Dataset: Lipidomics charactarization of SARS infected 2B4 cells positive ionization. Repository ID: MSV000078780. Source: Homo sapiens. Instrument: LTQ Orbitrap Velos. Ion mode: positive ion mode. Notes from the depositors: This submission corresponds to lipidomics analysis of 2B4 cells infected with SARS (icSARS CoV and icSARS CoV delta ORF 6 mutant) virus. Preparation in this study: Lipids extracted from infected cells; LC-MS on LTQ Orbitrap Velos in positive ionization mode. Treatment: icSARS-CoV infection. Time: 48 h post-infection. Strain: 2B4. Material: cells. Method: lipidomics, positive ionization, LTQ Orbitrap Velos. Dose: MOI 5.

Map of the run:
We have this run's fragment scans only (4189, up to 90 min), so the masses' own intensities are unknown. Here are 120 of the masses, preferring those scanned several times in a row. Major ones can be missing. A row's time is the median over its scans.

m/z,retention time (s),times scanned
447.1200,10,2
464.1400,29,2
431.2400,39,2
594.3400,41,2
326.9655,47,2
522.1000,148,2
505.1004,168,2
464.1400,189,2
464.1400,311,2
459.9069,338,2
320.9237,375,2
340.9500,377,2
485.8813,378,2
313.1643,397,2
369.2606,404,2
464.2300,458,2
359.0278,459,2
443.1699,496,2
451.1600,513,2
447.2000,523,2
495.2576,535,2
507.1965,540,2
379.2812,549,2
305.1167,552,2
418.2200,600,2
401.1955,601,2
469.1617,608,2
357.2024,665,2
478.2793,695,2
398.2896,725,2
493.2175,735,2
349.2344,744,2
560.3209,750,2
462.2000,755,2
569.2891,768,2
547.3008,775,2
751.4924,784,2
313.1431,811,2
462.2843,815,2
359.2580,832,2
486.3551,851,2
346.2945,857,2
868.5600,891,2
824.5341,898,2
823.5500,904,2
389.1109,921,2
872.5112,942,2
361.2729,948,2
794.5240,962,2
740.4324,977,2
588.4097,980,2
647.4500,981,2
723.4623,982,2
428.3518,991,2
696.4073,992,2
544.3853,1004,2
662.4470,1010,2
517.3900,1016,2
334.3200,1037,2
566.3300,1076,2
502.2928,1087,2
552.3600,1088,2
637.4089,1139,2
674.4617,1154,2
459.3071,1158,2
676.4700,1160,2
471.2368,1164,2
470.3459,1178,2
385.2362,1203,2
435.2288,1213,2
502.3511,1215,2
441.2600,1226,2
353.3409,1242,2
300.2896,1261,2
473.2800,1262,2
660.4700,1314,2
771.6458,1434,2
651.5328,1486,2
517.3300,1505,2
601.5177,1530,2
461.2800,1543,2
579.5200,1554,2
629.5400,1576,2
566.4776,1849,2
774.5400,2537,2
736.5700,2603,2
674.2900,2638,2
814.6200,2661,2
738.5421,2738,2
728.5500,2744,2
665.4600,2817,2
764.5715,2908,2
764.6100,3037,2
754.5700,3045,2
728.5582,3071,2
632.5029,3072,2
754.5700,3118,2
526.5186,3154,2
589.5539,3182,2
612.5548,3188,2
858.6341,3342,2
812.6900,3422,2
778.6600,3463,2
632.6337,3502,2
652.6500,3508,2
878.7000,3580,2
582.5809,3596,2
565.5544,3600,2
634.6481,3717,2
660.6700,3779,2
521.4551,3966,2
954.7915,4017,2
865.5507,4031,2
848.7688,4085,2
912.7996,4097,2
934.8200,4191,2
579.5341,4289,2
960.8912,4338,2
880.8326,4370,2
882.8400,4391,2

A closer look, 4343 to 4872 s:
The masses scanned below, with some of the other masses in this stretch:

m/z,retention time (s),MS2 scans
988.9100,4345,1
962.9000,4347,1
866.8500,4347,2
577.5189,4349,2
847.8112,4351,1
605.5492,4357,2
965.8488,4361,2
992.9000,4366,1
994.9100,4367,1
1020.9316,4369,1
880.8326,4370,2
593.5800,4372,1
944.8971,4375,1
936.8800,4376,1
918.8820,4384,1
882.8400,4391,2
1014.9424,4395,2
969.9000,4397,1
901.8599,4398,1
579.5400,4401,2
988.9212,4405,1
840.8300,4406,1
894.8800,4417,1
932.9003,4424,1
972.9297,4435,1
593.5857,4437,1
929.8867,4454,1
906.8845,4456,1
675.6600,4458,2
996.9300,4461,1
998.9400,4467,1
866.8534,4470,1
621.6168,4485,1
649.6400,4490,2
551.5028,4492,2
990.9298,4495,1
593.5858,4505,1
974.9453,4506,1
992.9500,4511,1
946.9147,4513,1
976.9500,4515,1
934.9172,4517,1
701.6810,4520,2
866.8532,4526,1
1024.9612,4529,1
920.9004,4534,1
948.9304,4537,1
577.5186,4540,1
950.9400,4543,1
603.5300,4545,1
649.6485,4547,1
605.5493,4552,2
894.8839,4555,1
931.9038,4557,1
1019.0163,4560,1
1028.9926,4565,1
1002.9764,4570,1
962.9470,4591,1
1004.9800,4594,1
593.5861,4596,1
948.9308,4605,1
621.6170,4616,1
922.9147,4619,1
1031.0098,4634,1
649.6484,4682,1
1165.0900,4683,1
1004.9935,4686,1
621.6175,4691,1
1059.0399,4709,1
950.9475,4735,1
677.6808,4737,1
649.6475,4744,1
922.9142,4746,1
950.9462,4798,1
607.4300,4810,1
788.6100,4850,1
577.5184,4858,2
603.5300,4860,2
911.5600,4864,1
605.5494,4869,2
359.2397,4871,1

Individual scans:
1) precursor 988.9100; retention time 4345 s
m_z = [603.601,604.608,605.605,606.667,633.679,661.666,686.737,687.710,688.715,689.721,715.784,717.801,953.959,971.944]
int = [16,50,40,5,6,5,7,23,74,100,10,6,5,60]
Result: Tentative composition C63H120NO6+. What was isolated is the M+2 isotope of that ion.

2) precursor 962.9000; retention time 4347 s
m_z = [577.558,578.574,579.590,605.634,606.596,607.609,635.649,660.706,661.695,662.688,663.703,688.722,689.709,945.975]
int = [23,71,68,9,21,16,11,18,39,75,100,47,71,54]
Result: Tentative composition C61H118NO6+. What was isolated is the M+2 isotope of that ion.

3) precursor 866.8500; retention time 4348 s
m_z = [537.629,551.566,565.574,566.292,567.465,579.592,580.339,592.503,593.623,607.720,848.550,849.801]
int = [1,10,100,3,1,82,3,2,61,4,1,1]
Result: Tentative composition C55H112NO5+. A better scan would help confirm this. (p = 0.77).
Assigned peaks:
  m/z 593.623 C40H81O2+

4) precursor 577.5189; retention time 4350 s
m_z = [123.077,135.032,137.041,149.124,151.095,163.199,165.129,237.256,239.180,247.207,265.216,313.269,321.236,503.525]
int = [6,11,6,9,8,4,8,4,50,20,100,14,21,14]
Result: Tentative composition C37H69O4+. (p = 0.80).
Assigned peaks:
  m/z 237.256 C17H33+
  m/z 239.180 C18H23+
  m/z 265.216 C17H29O2+

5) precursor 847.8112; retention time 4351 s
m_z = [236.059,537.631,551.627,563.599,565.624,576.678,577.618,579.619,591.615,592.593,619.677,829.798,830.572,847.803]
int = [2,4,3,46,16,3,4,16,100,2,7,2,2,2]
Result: Tentative composition C55H107O5+. A better scan would help confirm this. Some main peaks are unassigned, so the spectrum may be mixed.

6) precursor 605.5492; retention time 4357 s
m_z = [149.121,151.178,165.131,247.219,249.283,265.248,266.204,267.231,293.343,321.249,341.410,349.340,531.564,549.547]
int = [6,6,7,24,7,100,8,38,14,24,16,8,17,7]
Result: Tentative composition C39H73O4+. Some main peaks are unassigned, so the spectrum may be mixed.

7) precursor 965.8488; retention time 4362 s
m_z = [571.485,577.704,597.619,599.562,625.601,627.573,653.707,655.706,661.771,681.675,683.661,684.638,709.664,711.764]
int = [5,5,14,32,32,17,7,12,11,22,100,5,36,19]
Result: Composition C61H114NaO6+; not identified further. A better scan would help confirm this.

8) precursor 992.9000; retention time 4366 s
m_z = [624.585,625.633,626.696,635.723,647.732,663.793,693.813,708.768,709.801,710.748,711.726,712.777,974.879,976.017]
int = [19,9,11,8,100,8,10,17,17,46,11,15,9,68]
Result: Tentative composition C65H118NO5+. A better scan would help confirm this.

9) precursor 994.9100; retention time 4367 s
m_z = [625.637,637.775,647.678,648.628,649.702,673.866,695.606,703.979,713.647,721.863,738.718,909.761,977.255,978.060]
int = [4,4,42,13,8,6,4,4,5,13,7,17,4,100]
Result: Tentative composition C65H120NO5+. This ion alone may not settle the call. Some main peaks are unassigned, so the spectrum may be mixed.

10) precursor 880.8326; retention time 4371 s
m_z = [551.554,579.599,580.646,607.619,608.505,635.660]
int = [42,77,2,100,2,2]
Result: Composition C55H110NO6+; not identified further. A better scan would help confirm this.

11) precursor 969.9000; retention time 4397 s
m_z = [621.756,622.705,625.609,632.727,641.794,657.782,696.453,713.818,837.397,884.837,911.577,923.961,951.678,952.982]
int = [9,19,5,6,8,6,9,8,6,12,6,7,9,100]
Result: Tentative composition C63H118NO5+. What was isolated is the M+1 isotope of that ion.

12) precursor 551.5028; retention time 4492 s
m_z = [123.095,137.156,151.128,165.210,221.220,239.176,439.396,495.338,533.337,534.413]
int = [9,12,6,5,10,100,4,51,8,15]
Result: Composition C35H67O4+; not identified further. A better scan would help confirm this.

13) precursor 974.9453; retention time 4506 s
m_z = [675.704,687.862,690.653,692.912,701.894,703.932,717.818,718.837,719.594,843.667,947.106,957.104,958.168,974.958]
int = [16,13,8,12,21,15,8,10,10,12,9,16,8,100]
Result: Tentative composition C63H124NO5+. A better scan would help confirm this.

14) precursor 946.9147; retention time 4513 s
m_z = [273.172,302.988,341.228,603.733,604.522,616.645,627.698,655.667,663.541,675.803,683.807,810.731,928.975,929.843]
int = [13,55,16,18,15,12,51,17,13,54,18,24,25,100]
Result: Tentative composition C61H120NO5+. A better scan would help confirm this.

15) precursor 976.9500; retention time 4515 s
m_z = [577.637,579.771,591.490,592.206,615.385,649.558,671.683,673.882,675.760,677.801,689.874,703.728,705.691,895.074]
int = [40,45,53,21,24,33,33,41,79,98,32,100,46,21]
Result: Tentative composition C63H124NO5+. What was isolated is the M+2 isotope of that ion.

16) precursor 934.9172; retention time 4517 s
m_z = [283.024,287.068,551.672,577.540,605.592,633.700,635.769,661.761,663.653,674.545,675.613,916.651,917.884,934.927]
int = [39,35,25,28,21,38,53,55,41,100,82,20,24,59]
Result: Tentative composition C60H120NO5+. A better scan would help confirm this.

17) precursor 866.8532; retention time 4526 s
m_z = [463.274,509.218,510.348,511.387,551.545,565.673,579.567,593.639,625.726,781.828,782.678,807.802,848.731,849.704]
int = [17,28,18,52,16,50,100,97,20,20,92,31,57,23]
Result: Tentative composition C55H112NO5+. A better scan would help confirm this.

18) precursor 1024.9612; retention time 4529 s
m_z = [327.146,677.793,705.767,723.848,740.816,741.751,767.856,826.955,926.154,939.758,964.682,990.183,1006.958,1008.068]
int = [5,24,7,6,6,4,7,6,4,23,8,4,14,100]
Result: Tentative composition C67H126NO5+. Some main peaks are unassigned, so the spectrum may be mixed.

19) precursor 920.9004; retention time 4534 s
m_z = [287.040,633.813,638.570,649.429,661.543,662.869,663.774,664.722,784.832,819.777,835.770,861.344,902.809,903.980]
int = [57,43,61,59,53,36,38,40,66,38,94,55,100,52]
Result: Tentative composition C59H118NO5+. A better scan would help confirm this. Some main peaks are unassigned, so the spectrum may be mixed.

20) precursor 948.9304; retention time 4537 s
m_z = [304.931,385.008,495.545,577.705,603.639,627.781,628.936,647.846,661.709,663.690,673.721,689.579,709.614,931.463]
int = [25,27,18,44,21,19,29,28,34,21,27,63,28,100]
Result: Tentative composition C61H122NO5+. A better scan would help confirm this.

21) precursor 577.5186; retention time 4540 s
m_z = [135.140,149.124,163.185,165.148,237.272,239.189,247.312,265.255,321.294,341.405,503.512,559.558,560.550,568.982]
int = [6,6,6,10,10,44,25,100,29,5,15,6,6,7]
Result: Tentative composition C37H69O4+. A better scan would help confirm this.

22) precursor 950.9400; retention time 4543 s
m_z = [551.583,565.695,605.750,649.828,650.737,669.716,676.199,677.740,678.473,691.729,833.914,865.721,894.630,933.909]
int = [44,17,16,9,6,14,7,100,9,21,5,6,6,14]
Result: Tentative composition C61H122NO5+. What was isolated is the M+2 isotope of that ion. (p = 0.57)

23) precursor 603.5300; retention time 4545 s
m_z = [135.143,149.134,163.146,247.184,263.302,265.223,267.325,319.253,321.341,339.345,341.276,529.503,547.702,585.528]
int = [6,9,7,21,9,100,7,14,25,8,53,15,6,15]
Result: Tentative composition C39H71O4+. A better scan would help confirm this. Some main peaks are unassigned, so the spectrum may be mixed.

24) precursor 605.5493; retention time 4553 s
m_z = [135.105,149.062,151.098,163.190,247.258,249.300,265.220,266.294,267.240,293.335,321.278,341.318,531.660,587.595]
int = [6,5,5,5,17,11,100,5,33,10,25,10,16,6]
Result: Composition C39H73O4+; not identified further. A better scan would help confirm this. Some main peaks are unassigned, so the spectrum may be mixed.

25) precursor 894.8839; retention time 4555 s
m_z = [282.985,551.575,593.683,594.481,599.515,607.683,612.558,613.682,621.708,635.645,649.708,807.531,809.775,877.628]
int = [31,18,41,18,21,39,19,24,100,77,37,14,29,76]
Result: Tentative composition C57H116NO5+. A better scan would help confirm this.

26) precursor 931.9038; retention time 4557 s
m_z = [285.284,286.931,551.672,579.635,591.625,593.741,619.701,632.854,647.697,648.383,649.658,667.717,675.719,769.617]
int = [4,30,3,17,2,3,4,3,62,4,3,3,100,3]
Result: Tentative composition C61H119O5+. A better scan would help confirm this.

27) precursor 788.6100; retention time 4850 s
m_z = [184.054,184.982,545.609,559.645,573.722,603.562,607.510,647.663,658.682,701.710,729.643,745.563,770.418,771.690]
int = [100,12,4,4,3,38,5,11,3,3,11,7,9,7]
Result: Tentative composition C44H87NO8P+. A better scan would help confirm this.

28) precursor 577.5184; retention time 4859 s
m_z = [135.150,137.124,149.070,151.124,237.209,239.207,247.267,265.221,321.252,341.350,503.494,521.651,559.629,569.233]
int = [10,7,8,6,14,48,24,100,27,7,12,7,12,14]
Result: Tentative composition C37H69O4+. A better scan would help confirm this. Some main peaks are unassigned, so the spectrum may be mixed.

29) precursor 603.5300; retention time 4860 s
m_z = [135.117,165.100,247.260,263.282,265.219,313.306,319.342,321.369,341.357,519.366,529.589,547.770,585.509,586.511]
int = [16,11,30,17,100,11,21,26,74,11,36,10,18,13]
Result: Tentative composition C39H71O4+. A better scan would help confirm this. Some main peaks are unassigned, so the spectrum may be mixed.

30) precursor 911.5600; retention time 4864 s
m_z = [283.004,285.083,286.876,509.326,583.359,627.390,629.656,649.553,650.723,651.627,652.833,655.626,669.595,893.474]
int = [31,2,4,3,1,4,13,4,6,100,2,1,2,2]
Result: Probably PI 38:3, C47H85O13P, as [M+Na]+. A better scan would help confirm this. (p = 0.89).
Assigned peaks:
  m/z 651.627 C42H83O4+

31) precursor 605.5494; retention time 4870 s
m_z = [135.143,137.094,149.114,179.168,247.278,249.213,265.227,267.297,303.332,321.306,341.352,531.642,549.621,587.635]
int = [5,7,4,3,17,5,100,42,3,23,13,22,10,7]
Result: Tentative composition C39H73O4+. A better scan would help confirm this. Some main peaks are unassigned, so the spectrum may be mixed.

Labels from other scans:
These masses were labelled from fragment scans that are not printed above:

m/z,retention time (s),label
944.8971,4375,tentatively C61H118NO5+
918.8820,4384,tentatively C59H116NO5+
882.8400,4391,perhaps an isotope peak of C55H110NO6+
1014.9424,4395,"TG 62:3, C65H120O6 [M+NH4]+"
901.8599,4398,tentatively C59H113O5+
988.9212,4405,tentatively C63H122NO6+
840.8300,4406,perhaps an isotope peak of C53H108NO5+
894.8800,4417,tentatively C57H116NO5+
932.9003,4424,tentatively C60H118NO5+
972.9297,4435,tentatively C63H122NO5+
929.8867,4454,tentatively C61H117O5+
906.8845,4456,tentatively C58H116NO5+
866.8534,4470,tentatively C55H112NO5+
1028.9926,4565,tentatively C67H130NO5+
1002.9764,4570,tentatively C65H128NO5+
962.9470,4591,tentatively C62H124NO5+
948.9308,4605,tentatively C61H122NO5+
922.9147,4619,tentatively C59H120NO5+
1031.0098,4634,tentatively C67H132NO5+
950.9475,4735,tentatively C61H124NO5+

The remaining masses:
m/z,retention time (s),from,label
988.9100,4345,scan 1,perhaps an isotope peak of C63H120NO6+
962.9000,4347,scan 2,perhaps an isotope peak of C61H118NO6+
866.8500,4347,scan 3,tentatively C55H112NO5+
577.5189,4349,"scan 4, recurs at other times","tentatively C37H69O4+ (perhaps background, or a peak's tail)"
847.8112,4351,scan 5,tentatively C55H107O5+ (the spectrum may be mixed)
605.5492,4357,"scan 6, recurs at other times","tentatively C39H73O4+ (the spectrum may be mixed) (perhaps background, or a peak's tail)"
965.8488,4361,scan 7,probably C61H114NaO6+
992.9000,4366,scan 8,tentatively C65H118NO5+
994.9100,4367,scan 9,tentatively C65H120NO5+ (the spectrum may be mixed)
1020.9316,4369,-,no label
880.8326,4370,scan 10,probably C55H110NO6+
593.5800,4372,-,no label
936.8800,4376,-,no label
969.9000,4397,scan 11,perhaps an isotope peak of C63H118NO5+
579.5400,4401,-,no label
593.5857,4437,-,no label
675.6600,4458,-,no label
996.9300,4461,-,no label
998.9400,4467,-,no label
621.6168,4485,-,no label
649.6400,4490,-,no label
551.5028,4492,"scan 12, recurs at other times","probably C35H67O4+ (perhaps background, or a peak's tail)"
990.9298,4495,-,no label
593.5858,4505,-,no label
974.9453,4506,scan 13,tentatively C63H124NO5+
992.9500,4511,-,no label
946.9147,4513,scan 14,tentatively C61H120NO5+
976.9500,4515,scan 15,perhaps an isotope peak of C63H124NO5+
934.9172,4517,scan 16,tentatively C60H120NO5+
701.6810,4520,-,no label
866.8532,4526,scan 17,tentatively C55H112NO5+
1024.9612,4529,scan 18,tentatively C67H126NO5+ (the spectrum may be mixed)
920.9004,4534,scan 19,tentatively C59H118NO5+ (the spectrum may be mixed)
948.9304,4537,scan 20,tentatively C61H122NO5+
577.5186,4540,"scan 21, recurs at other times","tentatively C37H69O4+ (perhaps background, or a peak's tail)"
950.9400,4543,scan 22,perhaps an isotope peak of C61H122NO5+
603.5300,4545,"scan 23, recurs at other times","tentatively C39H71O4+ (the spectrum may be mixed) (perhaps background, or a peak's tail)"
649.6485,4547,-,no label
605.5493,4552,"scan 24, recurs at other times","probably C39H73O4+ (the spectrum may be mixed) (perhaps background, or a peak's tail)"
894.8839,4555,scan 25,tentatively C57H116NO5+
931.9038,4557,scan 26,tentatively C61H119O5+
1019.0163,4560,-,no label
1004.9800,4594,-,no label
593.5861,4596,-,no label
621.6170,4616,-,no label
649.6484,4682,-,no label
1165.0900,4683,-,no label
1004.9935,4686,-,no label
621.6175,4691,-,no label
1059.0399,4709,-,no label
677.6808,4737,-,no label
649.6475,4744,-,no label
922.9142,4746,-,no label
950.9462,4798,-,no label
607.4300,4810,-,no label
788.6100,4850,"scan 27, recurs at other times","tentatively C44H87NO8P+ (perhaps background, or a peak's tail)"
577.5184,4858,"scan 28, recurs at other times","tentatively C37H69O4+ (the spectrum may be mixed) (perhaps background, or a peak's tail)"
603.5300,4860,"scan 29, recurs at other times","tentatively C39H71O4+ (the spectrum may be mixed) (perhaps background, or a peak's tail)"
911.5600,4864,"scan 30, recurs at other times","likely PI 38:3, C47H85O13P [M+Na]+ (perhaps background, or a peak's tail)"
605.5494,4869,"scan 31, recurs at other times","tentatively C39H73O4+ (the spectrum may be mixed) (perhaps background, or a peak's tail)"
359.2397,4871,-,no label